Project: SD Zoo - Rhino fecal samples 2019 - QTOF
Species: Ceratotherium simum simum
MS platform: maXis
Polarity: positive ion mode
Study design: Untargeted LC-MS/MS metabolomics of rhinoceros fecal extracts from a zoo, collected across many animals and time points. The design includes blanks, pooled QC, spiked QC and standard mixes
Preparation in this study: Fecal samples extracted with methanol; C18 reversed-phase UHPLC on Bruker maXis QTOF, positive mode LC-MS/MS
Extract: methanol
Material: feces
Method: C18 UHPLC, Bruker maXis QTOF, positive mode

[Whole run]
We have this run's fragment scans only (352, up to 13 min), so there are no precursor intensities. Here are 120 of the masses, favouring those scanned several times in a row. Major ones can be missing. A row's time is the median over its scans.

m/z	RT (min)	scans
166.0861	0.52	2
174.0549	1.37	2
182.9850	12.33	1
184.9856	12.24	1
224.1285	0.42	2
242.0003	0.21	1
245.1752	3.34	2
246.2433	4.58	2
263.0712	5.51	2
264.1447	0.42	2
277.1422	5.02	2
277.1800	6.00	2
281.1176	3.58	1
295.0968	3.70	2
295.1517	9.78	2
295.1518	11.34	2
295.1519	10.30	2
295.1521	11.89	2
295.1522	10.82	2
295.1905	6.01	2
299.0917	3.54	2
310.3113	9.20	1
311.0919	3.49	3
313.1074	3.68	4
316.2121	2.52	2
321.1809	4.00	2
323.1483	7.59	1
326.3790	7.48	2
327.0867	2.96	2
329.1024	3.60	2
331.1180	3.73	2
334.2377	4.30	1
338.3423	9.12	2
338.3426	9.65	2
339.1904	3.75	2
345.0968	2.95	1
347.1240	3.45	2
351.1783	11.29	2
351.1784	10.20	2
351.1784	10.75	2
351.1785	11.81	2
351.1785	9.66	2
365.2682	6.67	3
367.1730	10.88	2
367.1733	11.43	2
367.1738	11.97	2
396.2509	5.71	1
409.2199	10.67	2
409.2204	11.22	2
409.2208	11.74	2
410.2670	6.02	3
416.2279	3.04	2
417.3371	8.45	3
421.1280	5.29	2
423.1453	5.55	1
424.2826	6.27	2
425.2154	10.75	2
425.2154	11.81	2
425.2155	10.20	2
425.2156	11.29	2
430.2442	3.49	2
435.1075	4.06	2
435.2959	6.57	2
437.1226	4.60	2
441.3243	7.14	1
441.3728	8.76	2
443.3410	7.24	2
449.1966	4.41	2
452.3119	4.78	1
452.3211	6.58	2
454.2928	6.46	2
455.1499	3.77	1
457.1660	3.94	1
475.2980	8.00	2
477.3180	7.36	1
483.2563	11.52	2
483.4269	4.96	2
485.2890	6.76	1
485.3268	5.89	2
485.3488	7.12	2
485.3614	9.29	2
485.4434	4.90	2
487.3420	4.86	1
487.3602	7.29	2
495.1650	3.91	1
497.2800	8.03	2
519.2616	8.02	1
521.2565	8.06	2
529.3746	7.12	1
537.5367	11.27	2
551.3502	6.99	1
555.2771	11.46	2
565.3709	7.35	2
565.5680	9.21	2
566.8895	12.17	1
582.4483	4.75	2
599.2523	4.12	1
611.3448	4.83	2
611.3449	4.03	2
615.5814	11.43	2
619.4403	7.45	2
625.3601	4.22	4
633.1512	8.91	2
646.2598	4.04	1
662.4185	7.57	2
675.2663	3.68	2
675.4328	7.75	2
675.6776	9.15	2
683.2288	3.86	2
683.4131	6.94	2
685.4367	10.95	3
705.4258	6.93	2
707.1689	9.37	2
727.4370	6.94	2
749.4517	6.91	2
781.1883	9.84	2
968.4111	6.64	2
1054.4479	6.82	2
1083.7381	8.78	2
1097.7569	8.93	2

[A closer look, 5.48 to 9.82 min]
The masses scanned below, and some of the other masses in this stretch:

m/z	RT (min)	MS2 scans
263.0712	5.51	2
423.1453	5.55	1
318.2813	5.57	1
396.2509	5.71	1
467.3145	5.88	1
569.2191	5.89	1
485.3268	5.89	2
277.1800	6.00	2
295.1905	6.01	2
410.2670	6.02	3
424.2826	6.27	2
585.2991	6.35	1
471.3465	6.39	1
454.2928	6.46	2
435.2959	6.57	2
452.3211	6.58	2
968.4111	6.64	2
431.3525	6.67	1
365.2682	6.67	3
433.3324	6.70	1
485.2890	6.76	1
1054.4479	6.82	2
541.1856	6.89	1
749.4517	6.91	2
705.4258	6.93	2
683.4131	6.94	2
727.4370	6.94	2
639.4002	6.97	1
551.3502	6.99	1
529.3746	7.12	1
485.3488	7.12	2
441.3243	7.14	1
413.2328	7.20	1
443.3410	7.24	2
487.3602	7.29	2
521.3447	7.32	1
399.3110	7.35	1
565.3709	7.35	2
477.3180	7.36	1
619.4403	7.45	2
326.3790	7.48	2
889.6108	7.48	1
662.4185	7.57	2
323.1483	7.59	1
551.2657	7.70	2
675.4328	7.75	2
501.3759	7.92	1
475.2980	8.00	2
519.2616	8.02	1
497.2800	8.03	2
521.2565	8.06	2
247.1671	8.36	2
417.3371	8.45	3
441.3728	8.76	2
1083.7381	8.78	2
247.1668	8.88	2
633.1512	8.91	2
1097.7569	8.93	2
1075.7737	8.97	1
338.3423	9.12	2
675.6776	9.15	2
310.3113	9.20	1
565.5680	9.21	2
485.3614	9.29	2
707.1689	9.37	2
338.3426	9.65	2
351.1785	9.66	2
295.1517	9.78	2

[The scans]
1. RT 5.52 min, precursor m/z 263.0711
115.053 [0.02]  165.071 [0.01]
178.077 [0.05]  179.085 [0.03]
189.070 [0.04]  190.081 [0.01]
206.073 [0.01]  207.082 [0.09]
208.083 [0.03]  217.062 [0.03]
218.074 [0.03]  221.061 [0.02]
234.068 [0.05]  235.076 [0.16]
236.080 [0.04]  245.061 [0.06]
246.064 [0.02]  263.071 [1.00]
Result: Composition C17H11O3+; not identified further. Estimated probability 1.00.
Assigned peaks: 263.071 = C17H11O3+ (precursor) | 245.061 = C17H9O2+ (loss of H2O) | 235.076 = C16H11O2+ (loss of CO) | 234.068 = C16H10O2+• | 221.061 = C15H9O2+ (loss of C2H2O) | 218.074 = C16H10O+• | 207.082 = C15H11O+ (loss of C2O2) | 189.070 = C15H9+ (loss of C2H2O3) | 179.085 = C14H11+ (loss of C3O3) | 178.077 = C14H10+• | 165.071 = C13H9+ (loss of C4H2O3) | 115.053 = C9H7+

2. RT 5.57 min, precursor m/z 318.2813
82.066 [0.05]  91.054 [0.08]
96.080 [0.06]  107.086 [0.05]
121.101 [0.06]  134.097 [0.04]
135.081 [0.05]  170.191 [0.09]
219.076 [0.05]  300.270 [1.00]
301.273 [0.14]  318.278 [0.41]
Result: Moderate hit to Preussin, CCCCCCCCCC1CC(O)C(Cc2ccccc2)N1C; C21H35NO as [M+H]+. The formula is firmer than the structure. Belongs to Organic nitrogen compounds > Organonitrogen compounds.
Assigned peaks: 318.278 = C21H36NO+ (precursor) | 300.270 = C21H34N+ (loss of H2O) | 170.191 = C11H24N+ | 134.097 = C9H12N+ | 96.080 = C6H10N+ | 91.054 = C7H7+ | 82.066 = C5H8N+

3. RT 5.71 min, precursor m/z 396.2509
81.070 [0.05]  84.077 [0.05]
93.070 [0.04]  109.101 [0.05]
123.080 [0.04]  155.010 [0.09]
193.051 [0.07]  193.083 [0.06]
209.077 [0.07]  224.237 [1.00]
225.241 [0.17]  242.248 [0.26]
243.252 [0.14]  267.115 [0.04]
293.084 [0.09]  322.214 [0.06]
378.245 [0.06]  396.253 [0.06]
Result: Ion C18H39NO6P+, likely [M+H]+ of C18H38NO6P; structure open. Estimated probability 0.78.
Assigned peaks: 396.253 = C18H39NO6P+ (precursor) | 322.214 = C15H33NO4P+ (loss of C3H6O2) | 242.248 = C15H32NO+ | 224.237 = C15H30N+ | 155.010 = C3H8O5P+ | 123.080 = C8H11O+ | 109.101 = C8H13+ | 93.070 = C7H9+ | 81.070 = C6H9+

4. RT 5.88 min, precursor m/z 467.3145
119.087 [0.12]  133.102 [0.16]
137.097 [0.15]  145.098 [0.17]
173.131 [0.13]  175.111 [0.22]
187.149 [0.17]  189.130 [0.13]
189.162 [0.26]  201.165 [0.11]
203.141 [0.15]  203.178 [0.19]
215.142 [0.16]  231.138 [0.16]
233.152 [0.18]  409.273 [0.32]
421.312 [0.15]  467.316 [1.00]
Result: Tentative composition C30H43O4+. Estimated probability 0.84.
Assigned peaks: 467.316 = C30H43O4+ (precursor) | 421.312 = C29H41O2+ (loss of CH2O2) | 409.273 = C27H37O3+ (loss of C3H6O) | 231.138 = C15H19O2+ | 215.142 = C15H19O+ | 203.178 = C15H23+ | 201.165 = C15H21+ | 187.149 = C14H19+ | 175.111 = C12H15O+ | 137.097 = C9H13O+ | 133.102 = C10H13+ | 119.087 = C9H11+

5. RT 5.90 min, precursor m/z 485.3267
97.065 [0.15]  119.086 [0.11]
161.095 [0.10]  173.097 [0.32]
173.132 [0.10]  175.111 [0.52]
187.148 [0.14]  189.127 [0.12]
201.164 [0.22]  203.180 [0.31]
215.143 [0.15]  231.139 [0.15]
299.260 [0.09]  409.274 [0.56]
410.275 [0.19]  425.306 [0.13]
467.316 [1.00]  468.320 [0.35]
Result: Composition C30H45O5+; not identified further. Estimated probability 1.00.
Assigned peaks: 467.316 = C30H43O4+ (loss of H2O) | 425.306 = C28H41O3+ (loss of C2H4O2) | 409.274 = C27H37O3+ (loss of C3H8O2) | 299.260 = C18H35O3+ | 231.139 = C15H19O2+ | 215.143 = C15H19O+ | 203.180 = C15H23+ | 201.164 = C15H21+ | 189.127 = C13H17O+ | 187.148 = C14H19+ | 175.111 = C12H15O+ | 173.132 = C13H17+ | 173.097 = C12H13O+ | 161.095 = C11H13O+ | 119.086 = C9H11+ | 97.065 = C6H9O+

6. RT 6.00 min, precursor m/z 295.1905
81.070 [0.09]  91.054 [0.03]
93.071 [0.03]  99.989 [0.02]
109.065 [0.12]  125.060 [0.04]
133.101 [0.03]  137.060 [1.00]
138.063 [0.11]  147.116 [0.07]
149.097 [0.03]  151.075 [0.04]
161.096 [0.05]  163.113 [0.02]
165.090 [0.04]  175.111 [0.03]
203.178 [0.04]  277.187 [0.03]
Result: Ion C17H27O4+, likely [M+H]+ of C17H26O4; structure open. Estimated probability 0.84.
Assigned peaks: 203.178 = C15H23+ (loss of C2H4O4) | 161.096 = C11H13O+ | 151.075 = C9H11O2+ | 147.116 = C11H15+ | 137.060 = C8H9O2+ | 125.060 = C7H9O2+ | 109.065 = C7H9O+ | 81.070 = C6H9+

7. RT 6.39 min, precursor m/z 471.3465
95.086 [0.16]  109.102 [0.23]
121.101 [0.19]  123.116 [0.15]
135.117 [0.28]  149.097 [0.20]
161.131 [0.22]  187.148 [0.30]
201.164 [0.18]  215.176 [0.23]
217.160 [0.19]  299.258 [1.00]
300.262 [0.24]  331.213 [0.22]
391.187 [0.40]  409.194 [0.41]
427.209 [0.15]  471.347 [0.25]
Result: Tentative composition C30H47O4+. Estimated probability 0.81.
Assigned peaks: 471.347 = C30H47O4+ (precursor) | 299.258 = C18H35O3+ | 217.160 = C15H21O+ | 201.164 = C15H21+ | 187.148 = C14H19+ | 161.131 = C12H17+ | 149.097 = C10H13O+ | 135.117 = C10H15+ | 123.116 = C9H15+ | 121.101 = C9H13+ | 109.102 = C8H13+ | 95.086 = C7H11+

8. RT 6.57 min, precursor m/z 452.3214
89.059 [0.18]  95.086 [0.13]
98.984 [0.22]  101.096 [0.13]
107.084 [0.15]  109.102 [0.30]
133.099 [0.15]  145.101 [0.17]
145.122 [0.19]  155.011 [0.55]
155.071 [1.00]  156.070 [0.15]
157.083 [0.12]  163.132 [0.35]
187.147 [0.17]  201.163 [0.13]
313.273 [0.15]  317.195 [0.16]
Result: Tentatively Bis[2-(2-butoxyethoxy)ethyl] hexandioate, CCCCOCCOCCOC(=O)CCCCC(=O)OCCOCCOCCCC or a related isomer (C22H42O8, [M+NH4]+). Estimated probability 0.65.
Chance of each structure for C22H42O8 [M+NH4]+: 0.43 Bis[2-(2-butoxyethoxy)ethyl] hexandioate, CCCCOCCOCCOC(=O)CCCCC(=O)OCCOCCOCCCC | 0.04 CCCCCCCCCCCC(=O)OCC(O)C1OCC(OCCO)C1OCCO | 0.53 none of these
Assigned peaks: 313.273 = C19H37O3+ | 201.163 = C15H21+ | 187.147 = C14H19+ | 163.132 = C8H19O3+ | 155.071 = C8H11O3+ | 145.122 = C8H17O2+ | 145.101 = C11H13+ | 109.102 = C8H13+ | 101.096 = C6H13O+ | 95.086 = C7H11+ | 89.059 = C4H9O2+

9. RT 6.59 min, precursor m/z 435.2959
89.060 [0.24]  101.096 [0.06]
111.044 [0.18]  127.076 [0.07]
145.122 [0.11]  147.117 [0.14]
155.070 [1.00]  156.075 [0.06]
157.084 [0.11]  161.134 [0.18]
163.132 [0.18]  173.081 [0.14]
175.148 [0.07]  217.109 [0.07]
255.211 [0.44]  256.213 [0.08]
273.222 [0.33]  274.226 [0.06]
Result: Appears at about the same time as scan 8, and together they fit one molecule, C22H42O8, as [M+NH4]+ there and [M+H]+ here. [M+H]+ of C22H42O8; probably Bis[2-(2-butoxyethoxy)ethyl] hexandioate, CCCCOCCOCCOC(=O)CCCCC(=O)OCCOCCOCCCC or a near isomer. Estimated probability 0.79.
Chance of each structure for C22H42O8 [M+H]+: 0.36 Bis[2-(2-butoxyethoxy)ethyl] hexandioate, CCCCOCCOCCOC(=O)CCCCC(=O)OCCOCCOCCCC | 0.06 bis[2-[2-(2-methylpropoxy)ethoxy]ethyl] hexanedioate, CC(C)COCCOCCOC(=O)CCCCC(=O)OCCOCCOCC(C)C | 0.04 bis[2-(2-butoxyethoxy)ethyl] 2-methylpentanedioate, CCCCOCCOCCOC(=O)CCC(C)C(=O)OCCOCCOCCCC | 0.54 none of these
Assigned peaks: 273.222 = C19H29O+ | 255.211 = C19H27+ | 175.148 = C13H19+ | 173.081 = C8H13O4+ | 163.132 = C8H19O3+ | 155.070 = C8H11O3+ | 147.117 = C11H15+ | 145.122 = C8H17O2+ | 127.076 = C7H11O2+ | 111.044 = C6H7O2+ | 101.096 = C6H13O+ | 89.060 = C4H9O2+

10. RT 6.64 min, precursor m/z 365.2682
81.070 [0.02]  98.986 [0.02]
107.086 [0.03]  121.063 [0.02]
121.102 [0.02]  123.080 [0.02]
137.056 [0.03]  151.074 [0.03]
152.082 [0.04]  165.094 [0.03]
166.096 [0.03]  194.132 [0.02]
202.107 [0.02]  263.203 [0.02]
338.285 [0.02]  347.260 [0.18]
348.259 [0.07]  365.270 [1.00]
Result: Composition C22H37O4+; not identified further. A better scan would help confirm this.

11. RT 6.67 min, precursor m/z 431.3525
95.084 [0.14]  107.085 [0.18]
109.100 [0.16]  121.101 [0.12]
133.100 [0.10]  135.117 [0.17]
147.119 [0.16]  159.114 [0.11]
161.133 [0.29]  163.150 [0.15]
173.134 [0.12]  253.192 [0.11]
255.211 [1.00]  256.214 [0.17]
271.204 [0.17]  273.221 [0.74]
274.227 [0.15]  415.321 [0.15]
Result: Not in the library, but it fragments like Tigogenin (CC1CCC2(OC1)OC1CC3C4CCC5CC(O)CCC5(C)C4CCC3(C)C1C2C) offset by +14.0157 = +CH2. Formula C28H46O3, [M+H]+. Treat the relationship as a lead only.
Assigned peaks: 273.221 = C19H29O+ | 255.211 = C19H27+ | 173.134 = C13H17+ | 161.133 = C12H17+ | 135.117 = C10H15+ | 133.100 = C10H13+ | 121.101 = C9H13+ | 109.100 = C8H13+ | 107.085 = C8H11+

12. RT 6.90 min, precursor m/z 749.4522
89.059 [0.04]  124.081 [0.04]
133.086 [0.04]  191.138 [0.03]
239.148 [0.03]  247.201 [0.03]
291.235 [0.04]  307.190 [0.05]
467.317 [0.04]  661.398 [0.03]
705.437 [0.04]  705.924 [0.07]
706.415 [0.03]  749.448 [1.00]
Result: Tentative composition C34H69O17+. A better scan would help confirm this.

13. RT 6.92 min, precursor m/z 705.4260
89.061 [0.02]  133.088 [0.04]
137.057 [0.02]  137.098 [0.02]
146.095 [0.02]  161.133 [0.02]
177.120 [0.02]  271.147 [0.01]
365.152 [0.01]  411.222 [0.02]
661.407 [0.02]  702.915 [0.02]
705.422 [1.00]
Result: Tentative composition C32H65O16+. A better scan would help confirm this.

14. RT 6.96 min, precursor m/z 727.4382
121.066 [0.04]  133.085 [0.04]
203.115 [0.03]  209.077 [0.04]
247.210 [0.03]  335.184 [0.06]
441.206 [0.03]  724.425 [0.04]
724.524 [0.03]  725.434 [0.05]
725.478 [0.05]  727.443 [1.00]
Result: Tentative composition C40H64NaO10+.

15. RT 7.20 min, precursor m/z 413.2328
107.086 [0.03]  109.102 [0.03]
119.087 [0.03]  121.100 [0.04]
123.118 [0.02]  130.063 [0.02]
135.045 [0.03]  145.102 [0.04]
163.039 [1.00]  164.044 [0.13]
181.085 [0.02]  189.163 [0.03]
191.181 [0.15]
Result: Tentatively Stachybotrysin B, CC(=O)OC1CCC2(C)C(CCC(C)C23Cc2c(O)cc(CO)c(C=O)c2O3)C1(C)C or a related isomer (C25H34O6, [M+H-H2O]+). Estimated probability 0.60.
Chance of each structure for C25H34O6 [M+H-H2O]+: 0.06 Stachybotrysin B, CC(=O)OC1CCC2(C)C(CCC(C)C23Cc2c(O)cc(CO)c(C=O)c2O3)C1(C)C | 0.05 Myrothecisin C, CC(=O)OC1CC=C2C(CCC(C)C2(C)Cc2c(O)cc(CO)c(C=O)c2O)C1(C)C | 0.89 none of these
Assigned peaks: 163.039 = C9H7O3+ | 145.102 = C11H13+

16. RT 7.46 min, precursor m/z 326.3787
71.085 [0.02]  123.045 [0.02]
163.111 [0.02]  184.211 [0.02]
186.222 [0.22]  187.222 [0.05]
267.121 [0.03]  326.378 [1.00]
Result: Didecyl-dimethylammonium, CCCCCCCCCC[N+](C)(C)CCCCCCCCCC or a close isomer (C22H48N, [M]+). Estimated probability 0.92. Class: Organonitrogen compounds. A better scan would help confirm this.
Chance of each structure for C22H48N [M]+: 0.35 Didecyl-dimethylammonium, CCCCCCCCCC[N+](C)(C)CCCCCCCCCC | 0.65 none of these
Assigned peaks: 326.378 = C22H48N+ (precursor) | 186.222 = C12H28N+ | 71.085 = C5H11+

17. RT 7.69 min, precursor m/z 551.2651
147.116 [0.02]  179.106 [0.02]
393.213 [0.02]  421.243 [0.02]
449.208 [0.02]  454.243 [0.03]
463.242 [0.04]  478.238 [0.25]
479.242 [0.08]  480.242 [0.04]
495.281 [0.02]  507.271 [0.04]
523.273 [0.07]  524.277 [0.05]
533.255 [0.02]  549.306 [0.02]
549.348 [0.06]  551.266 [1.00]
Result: Tentative composition C33H35N4O4+. Estimated probability 0.66. Class: Tetrapyrroles and derivatives.
Chance of each structure for C33H34N4O4 [M+H]+: 0.31 C=Cc1c2[nH]c(c1C)C=C1NC(=C3c4[nH]c(c(C)c4C(=O)C3C(=O)O)C=c3[nH]c(c(C=O)c3CC)=C2)C(CC)C1C | 0.69 none of these
Assigned peaks: 551.266 = C33H35N4O4+ (precursor) | 533.255 = C33H33N4O3+ (loss of H2O) | 523.273 = C32H35N4O3+ (loss of CO) | 478.238 = C32H32NO3+ (loss of CH3N3O) | 463.242 = C31H31N2O2+ (loss of C2H4N2O2) | 179.106 = C11H15O2+ | 147.116 = C11H15+

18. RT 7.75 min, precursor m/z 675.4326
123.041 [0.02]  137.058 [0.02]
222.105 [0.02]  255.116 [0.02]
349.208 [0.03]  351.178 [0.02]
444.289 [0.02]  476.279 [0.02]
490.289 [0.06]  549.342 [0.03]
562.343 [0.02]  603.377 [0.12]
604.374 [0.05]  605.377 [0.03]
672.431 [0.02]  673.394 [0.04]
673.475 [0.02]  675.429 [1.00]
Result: Ion C34H60N4NaO8+, likely [M+Na]+ of C34H60N4O8; structure open. Estimated probability 0.90. Class: Peptidomimetics. A better scan would help confirm this.
Chance of each structure for C34H60N4O8 [M+Na]+: 0.05 CC(C)CC1NC(=O)C(C(C)C)NC(=O)C(C(C)C)OC(=O)C(CC(C)C)N(C)C(=O)C(C(C)C)NC(=O)C(CC(C)C)OC1=O | 0.04 Sporidesmolide II, CCC(C)C1N=C(O)C(C(C)C)OC(=O)C(CC(C)C)N(C)C(=O)C(C(C)C)N=C(O)C(C(C)C)OC(=O)C(CC(C)C)N=C1O | 0.03 CC(C)CC1C(=O)OC(C(C)C)C(=O)NC(C(C)C)C(=O)N(C)C(CC(C)C)C(=O)OC(C(C)C)C(=O)NC(C(C)C)C(=O)N1C (in silico) | 0.88 none of these
Assigned peaks: 675.429 = C34H60N4NaO8+ (precursor) | 562.343 = C28H49N3NaO7+ | 476.279 = C25H38N3O6+ | 222.105 = C16H14O+• | 137.058 = C6H10NaO2+

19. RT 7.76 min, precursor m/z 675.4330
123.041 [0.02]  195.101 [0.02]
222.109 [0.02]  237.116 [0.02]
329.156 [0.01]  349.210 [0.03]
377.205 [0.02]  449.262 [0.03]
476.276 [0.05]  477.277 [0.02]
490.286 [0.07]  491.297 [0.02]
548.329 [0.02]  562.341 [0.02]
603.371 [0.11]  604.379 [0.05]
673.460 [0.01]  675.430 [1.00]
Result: Ion C34H60N4NaO8+, likely [M+Na]+ of C34H60N4O8; structure open. Estimated probability 0.93. Class: Peptidomimetics.
Chance of each structure for C34H60N4O8 [M+Na]+: 0.06 CC(C)CC1NC(=O)C(C(C)C)NC(=O)C(C(C)C)OC(=O)C(CC(C)C)N(C)C(=O)C(C(C)C)NC(=O)C(CC(C)C)OC1=O | 0.05 Sporidesmolide II, CCC(C)C1N=C(O)C(C(C)C)OC(=O)C(CC(C)C)N(C)C(=O)C(C(C)C)N=C(O)C(C(C)C)OC(=O)C(CC(C)C)N=C1O | 0.04 CC(C)CC1C(=O)OC(C(C)C)C(=O)NC(C(C)C)C(=O)N(C)C(CC(C)C)C(=O)OC(C(C)C)C(=O)NC(C(C)C)C(=O)N1C (in silico) | 0.03 CCC(C)C1C(=O)OC(C(C)C)C(=O)NC(C(C)C)C(=O)N(C)C(CC(C)C)C(=O)OC(C(C)C)C(=O)NC(C(C)C)C(=O)N1C (in silico) | 0.82 none of these
Assigned peaks: 675.430 = C34H60N4NaO8+ (precursor) | 604.379 = C32H55NNaO8+ (loss of C2H5N3) | 562.341 = C31H48NO8+ | 548.329 = C27H47N3NaO7+ | 491.297 = C26H44NaO7+ | 490.286 = C24H41N3NaO6+ | 237.116 = C16H15NO+• | 195.101 = C11H15O3+ | 123.041 = C5H8NaO2+

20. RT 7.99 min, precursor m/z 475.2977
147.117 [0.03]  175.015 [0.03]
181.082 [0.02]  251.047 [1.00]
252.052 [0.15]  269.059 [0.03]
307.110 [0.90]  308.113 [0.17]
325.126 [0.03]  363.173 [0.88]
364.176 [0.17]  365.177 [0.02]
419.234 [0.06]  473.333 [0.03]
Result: Ion C28H44O4P+, likely [M+H]+ of C28H43O4P; structure open. Estimated probability 0.89. Class: Organic phosphoric acids and derivatives.
Assigned peaks: 419.234 = C24H36O4P+ (loss of C4H8) | 363.173 = C20H28O4P+ | 307.110 = C16H20O4P+ | 251.047 = C12H12O4P+

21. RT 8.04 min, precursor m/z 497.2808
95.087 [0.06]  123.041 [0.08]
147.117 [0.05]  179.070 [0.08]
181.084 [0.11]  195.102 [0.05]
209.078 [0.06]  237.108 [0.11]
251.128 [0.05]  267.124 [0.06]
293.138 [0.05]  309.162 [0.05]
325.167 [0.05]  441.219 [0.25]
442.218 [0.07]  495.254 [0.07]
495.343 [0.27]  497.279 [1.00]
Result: Appears at about the same time as scan 20, and together they fit one molecule, C28H43O4P, as [M+H]+ there and [M+Na]+ here. Without that clue: Tentative composition C24H41N4O5S+. A better scan would help confirm this. Estimated probability 0.69.
Assigned peaks: 497.279 = C24H41N4O5S+ (precursor) | 441.219 = C20H33N4O5S+ (loss of C4H8) | 309.162 = C16H25N2O2S+ | 293.138 = C16H21O5+ | 209.078 = C9H11N3O3+• | 195.102 = C11H15O3+ | 181.084 = C8H11N3O2+• | 179.070 = C10H11O3+ | 147.117 = C11H15+ | 123.041 = C2H7N2O4+ | 95.087 = C7H11+

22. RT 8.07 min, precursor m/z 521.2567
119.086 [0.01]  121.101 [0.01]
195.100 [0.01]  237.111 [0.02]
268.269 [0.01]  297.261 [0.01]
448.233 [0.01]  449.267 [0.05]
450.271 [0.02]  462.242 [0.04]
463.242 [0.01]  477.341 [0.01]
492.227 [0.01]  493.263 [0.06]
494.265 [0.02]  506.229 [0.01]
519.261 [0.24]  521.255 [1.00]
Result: Mass differences fit CO to 493.263. Small ions: 119.086 C9H11+.

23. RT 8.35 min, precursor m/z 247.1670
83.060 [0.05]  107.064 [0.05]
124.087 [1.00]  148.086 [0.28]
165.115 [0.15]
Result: Tentative composition C12H19N6+. Estimated probability 0.74.
Assigned peaks: 165.115 = C8H13N4+ (loss of C4H6N2) | 148.086 = C8H10N3+ (loss of C4H9N3) | 124.087 = C6H10N3+ | 83.060 = C4H7N2+

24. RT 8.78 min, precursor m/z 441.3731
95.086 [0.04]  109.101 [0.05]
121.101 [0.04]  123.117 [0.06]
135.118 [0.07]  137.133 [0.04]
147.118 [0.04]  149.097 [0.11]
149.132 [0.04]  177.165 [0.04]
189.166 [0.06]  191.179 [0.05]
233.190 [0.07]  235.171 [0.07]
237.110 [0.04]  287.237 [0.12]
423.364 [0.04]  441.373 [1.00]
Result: Composition C30H49O2+; not identified further. A better scan would help confirm this. Estimated probability 0.97.
Chance of each structure for C30H48O2 [M+H]+: 0.20 11-oxo-alpha-amyrin, CC1CCC2(C)CCC3(C)C(=CC(=O)C4C5(C)CCC(O)C(C)(C)C5CCC43C)C2C1C | 0.03 Roburic acid, C=C(C)C1CCC2(C)C(CC=C3C4C(C)C(C)CCC4(C)CCC32C)C1(C)CCC(=O)O | 0.77 none of these
Assigned peaks: 441.373 = C30H49O2+ (precursor) | 423.364 = C30H47O+ (loss of H2O) | 287.237 = C20H31O+ | 235.171 = C15H23O2+ | 233.190 = C16H25O+ | 191.179 = C14H23+ | 149.132 = C11H17+ | 149.097 = C10H13O+ | 147.118 = C11H15+ | 137.133 = C10H17+ | 135.118 = C10H15+ | 123.117 = C9H15+ | 121.101 = C9H13+ | 109.101 = C8H13+ | 95.086 = C7H11+

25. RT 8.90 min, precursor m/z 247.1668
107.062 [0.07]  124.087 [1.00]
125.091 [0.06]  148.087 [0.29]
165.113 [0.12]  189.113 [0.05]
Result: Tentative composition C12H19N6+. Estimated probability 0.74.
Assigned peaks: 189.113 = C10H13N4+ (loss of C2H6N2) | 165.113 = C8H13N4+ (loss of C4H6N2) | 148.087 = C8H10N3+ (loss of C4H9N3) | 124.087 = C6H10N3+

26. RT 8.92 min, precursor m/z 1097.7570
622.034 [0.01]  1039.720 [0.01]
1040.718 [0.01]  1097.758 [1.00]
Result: Tentative composition C57H102N8NaO11+. This ion alone may not settle the call.

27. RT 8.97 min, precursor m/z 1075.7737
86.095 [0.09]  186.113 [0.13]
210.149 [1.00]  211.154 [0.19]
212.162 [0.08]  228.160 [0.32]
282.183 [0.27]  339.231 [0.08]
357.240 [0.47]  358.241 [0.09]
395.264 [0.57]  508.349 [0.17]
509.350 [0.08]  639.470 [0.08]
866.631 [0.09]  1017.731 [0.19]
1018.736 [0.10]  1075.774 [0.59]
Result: [M+H]+ of C57H102N8O11; probably CCC(C)CC(C)CC(C)CC1NC(=O)C(C(C)C)N(C)C(=O)C(C(C)CC)OC(=O)C(C(C)(C)O)N(C)C(=O)C(CC(C)C)NC(=O)C(C(C)C)N(C)C(=O)C(C(C)CC)NC(=O)C2CCCN2C(=O)CN(C)C1=O or a near isomer. Estimated probability 0.73. Class: Peptidomimetics.
Assigned peaks: 1075.774 = C57H103N8O11+ (precursor) | 1018.736 = C56H100N5O11+ (loss of CH3N3) | 1017.731 = C54H97N8O10+ (loss of C3H6O) | 358.241 = C11H32N7O6+ | 282.183 = C14H24N3O3+ | 228.160 = C12H22NO3+ | 212.162 = C8H18N7+ | 210.149 = C12H20NO2+ | 186.113 = C9H16NO3+ | 86.095 = C5H12N+

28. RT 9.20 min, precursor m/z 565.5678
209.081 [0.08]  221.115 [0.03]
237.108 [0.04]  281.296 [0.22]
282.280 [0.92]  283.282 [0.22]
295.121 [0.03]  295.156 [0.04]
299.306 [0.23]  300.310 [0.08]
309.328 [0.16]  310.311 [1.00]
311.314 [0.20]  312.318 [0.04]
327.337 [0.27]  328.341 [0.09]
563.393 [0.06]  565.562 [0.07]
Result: [M+H]+ of C36H72N2O2; probably N-[2-(hexadecanoylamino)ethyl]octadecanamide, CCCCCCCCCCCCCCCCCC(=O)NCCNC(=O)CCCCCCCCCCCCCCC or a near isomer. Estimated probability 0.72.
Assigned peaks: 565.562 = C36H73N2O2+ (precursor) | 327.337 = C20H43N2O+ | 310.311 = C20H40NO+ | 309.328 = C20H41N2+ | 299.306 = C18H39N2O+ | 282.280 = C18H36NO+ | 281.296 = C18H37N2+

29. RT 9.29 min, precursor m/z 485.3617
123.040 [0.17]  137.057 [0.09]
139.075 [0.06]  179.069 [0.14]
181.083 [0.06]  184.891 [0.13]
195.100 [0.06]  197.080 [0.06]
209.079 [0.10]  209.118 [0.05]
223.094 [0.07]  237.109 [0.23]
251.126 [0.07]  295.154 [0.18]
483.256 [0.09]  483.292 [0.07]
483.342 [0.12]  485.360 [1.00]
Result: Tentative composition C29H50NaO4+. This ion alone may not settle the call. Estimated probability 0.87.
Assigned peaks: 485.360 = C29H50NaO4+ (precursor) | 237.109 = C11H18NaO4+ | 223.094 = C10H16NaO4+ | 209.118 = C12H17O3+ | 209.079 = C9H14NaO4+ | 195.100 = C9H16NaO3+ | 181.083 = C8H14NaO3+ | 179.069 = C8H12NaO3+ | 139.075 = C8H11O2+ | 137.057 = C6H10NaO2+

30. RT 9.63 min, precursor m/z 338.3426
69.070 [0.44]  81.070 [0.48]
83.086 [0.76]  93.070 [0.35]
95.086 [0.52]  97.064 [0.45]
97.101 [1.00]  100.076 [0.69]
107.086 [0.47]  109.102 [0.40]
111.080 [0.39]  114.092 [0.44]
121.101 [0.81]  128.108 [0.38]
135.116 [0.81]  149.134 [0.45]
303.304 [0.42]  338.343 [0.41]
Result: Ion C22H44NO+, likely [M+H]+ of C22H43NO; structure open. Estimated probability 0.96. Class: Fatty Acyls.
Assigned peaks: 338.343 = C22H44NO+ (precursor) | 303.304 = C22H39+ (loss of H2O + NH3) | 135.116 = C10H15+ | 128.108 = C7H14NO+ | 121.101 = C9H13+ | 114.092 = C6H12NO+ | 111.080 = C7H11O+ | 109.102 = C8H13+ | 107.086 = C8H11+ | 100.076 = C5H10NO+ | 97.101 = C7H13+ | 97.064 = C6H9O+ | 95.086 = C7H11+ | 93.070 = C7H9+ | 83.086 = C6H11+ | 81.070 = C6H9+ | 69.070 = C5H9+

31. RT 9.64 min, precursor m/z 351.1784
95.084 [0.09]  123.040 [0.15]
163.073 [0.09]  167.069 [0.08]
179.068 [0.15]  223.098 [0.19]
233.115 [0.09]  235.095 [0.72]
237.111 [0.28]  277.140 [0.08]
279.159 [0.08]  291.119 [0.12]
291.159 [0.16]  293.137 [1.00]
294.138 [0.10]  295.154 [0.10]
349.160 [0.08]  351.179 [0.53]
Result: Ion C17H28NaO6+, likely [M+Na]+ of C17H28O6; structure open. Estimated probability 0.81.
Assigned peaks: 351.179 = C17H28NaO6+ (precursor) | 291.159 = C17H23O4+ | 291.119 = C14H20NaO5+ (loss of C3H8O) | 277.140 = C14H22NaO4+ (loss of C3H6O2) | 235.095 = C11H16NaO4+ | 233.115 = C12H18NaO3+ | 223.098 = C12H15O4+ | 179.068 = C8H12NaO3+ | 167.069 = C7H12NaO3+ | 163.073 = C8H12NaO2+

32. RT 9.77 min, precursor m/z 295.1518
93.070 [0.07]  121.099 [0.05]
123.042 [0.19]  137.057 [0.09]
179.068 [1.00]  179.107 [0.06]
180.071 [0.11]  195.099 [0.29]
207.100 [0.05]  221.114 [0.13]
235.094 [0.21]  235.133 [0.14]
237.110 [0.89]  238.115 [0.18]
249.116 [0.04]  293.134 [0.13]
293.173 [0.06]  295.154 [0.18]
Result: Tentative composition C14H24NaO5+. Estimated probability 0.80.
Chance of each structure for C14H24O5 [M+Na]+: 0.16 1,2-bis[(4S)-2,2-dimethyl-1,3-dioxolan-4-yl]but-3-en-2-ol, C=CC(O)(CC1COC(C)(C)O1)C1COC(C)(C)O1 | 0.84 none of these
Assigned peaks: 295.154 = C14H24NaO5+ (precursor) | 237.110 = C11H18NaO4+ (loss of C3H6O) | 235.133 = C14H19O3+ | 235.094 = C11H16NaO4+ (loss of C3H8O) | 221.114 = C11H18NaO3+ (loss of C3H6O2) | 207.100 = C10H16NaO3+ (loss of C4H8O2) | 195.099 = C9H16NaO3+ | 179.107 = C11H15O2+ | 179.068 = C8H12NaO3+ | 137.057 = C6H10NaO2+ | 123.042 = C5H8NaO2+ | 93.070 = C7H9+

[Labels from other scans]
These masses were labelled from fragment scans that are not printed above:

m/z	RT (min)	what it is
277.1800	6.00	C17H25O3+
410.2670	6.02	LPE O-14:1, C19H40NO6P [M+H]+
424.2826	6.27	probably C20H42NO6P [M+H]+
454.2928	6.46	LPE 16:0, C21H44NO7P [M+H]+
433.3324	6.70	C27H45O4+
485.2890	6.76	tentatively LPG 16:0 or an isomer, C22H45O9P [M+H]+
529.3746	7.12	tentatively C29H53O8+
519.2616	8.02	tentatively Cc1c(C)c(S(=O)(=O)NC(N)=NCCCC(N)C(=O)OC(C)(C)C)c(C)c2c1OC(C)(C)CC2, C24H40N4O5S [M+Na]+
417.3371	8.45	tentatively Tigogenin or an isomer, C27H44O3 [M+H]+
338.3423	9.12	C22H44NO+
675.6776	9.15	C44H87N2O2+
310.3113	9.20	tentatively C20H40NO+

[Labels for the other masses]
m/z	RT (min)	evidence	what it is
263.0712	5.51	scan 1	C17H11O3+
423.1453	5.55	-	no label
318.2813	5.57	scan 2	tentatively Preussin or an isomer, C21H35NO [M+H]+
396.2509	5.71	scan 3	probably C18H38NO6P [M+H]+
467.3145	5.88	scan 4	tentatively C30H43O4+
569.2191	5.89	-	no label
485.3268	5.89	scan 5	C30H45O5+
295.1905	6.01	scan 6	probably C17H26O4 [M+H]+
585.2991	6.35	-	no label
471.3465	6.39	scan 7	tentatively C30H47O4+
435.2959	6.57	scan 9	likely Bis[2-(2-butoxyethoxy)ethyl] hexandioate or an isomer, C22H42O8 [M+H]+, usually a lab contaminant
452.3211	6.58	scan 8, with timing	probably [M+NH4]+ of the molecule that gives 435.2959 (likely Bis[2-(2-butoxyethoxy)ethyl] hexandioate or an isomer), usually a lab contaminant
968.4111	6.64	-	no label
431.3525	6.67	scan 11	probably C28H46O3 [M+H]+
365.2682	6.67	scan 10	probably C22H37O4+
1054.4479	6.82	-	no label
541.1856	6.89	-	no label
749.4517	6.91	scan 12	tentatively C34H69O17+, in a PEG-type series, so probably a contaminant
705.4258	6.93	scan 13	tentatively C32H65O16+, in a PEG-type series, so probably a contaminant
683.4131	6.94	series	likely a PEG-type polymer or detergent, one of a series with steps of C2H4O
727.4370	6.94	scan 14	tentatively C40H64NaO10+, in a PEG-type series, so probably a contaminant
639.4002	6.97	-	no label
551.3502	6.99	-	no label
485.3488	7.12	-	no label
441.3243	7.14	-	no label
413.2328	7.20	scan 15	tentatively Stachybotrysin B or an isomer, C25H34O6 [M+H-H2O]+
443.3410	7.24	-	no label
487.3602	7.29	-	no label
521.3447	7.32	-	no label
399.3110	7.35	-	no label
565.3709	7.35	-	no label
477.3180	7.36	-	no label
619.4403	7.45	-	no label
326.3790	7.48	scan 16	likely Didecyl-dimethylammonium or an isomer, C22H48N [M]+, usually a lab contaminant
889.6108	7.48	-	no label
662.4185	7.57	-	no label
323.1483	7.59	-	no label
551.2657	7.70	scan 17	tentatively C33H35N4O4+
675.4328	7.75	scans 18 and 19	probably C34H60N4O8 [M+Na]+
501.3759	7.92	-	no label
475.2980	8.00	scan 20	probably C28H43O4P [M+H]+
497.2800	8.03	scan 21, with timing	probably [M+H]+ of the molecule that gives 519.2616 (C24H40N4O5S)
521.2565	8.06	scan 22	no label
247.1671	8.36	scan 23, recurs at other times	tentatively C12H19N6+ (perhaps background, or a peak's tail)
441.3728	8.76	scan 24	probably C30H49O2+
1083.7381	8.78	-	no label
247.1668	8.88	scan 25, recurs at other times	tentatively C12H19N6+ (perhaps background, or a peak's tail)
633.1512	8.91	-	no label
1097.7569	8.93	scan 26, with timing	probably [M+Na]+ of the molecule that gives 1075.7737 (C57H102N8O11)
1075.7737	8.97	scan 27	likely CCC(C)CC(C)CC(C)CC1NC(=O)C(C(C)C)N(C)C(=O)C(C(C)CC)OC(=O)C(C(C)(C)O)N(C)C(=O)C(CC(C)C)NC(=O)C(C(C)C)N(C)C(=O)C(C(C)CC)NC(=O)C2CCCN2C(=O)CN(C)C1=O or an isomer, C57H102N8O11 [M+H]+
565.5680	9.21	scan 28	likely N-[2-(hexadecanoylamino)ethyl]octadecanamide or an isomer, C36H72N2O2 [M+H]+, usually a lab contaminant
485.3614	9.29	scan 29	tentatively C29H50NaO4+
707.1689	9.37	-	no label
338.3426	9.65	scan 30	probably C22H43NO [M+H]+
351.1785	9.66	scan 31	probably C17H28O6 [M+Na]+
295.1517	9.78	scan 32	tentatively C14H24NaO5+

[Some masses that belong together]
- At 6.57 min, 2 masses probably come from one molecule, likely Bis[2-(2-butoxyethoxy)ethyl] hexandioate or an isomer (C22H42O8), usually a lab contaminant: 435.2959 [M+H]+ and 452.3211 [M+NH4]+.
- At 8.02 min, 2 masses probably come from one molecule, tentatively Cc1c(C)c(S(=O)(=O)NC(N)=NCCCC(N)C(=O)OC(C)(C)C)c(C)c2c1OC(C)(C)CC2 (C24H40N4O5S): 519.2616 [M+Na]+ and 497.2800 [M+H]+.
- At 8.97 min, 2 masses probably come from one molecule, likely CCC(C)CC(C)CC(C)CC1NC(=O)C(C(C)C)N(C)C(=O)C(C(C)CC)OC(=O)C(C(C)(C)O)N(C)C(=O)C(CC(C)C)NC(=O)C(C(C)C)N(C)C(=O)C(C(C)CC)NC(=O)C2CCCN2C(=O)CN(C)C1=O or an isomer (C57H102N8O11): 1075.7737 [M+H]+ and 1097.7569 [M+Na]+.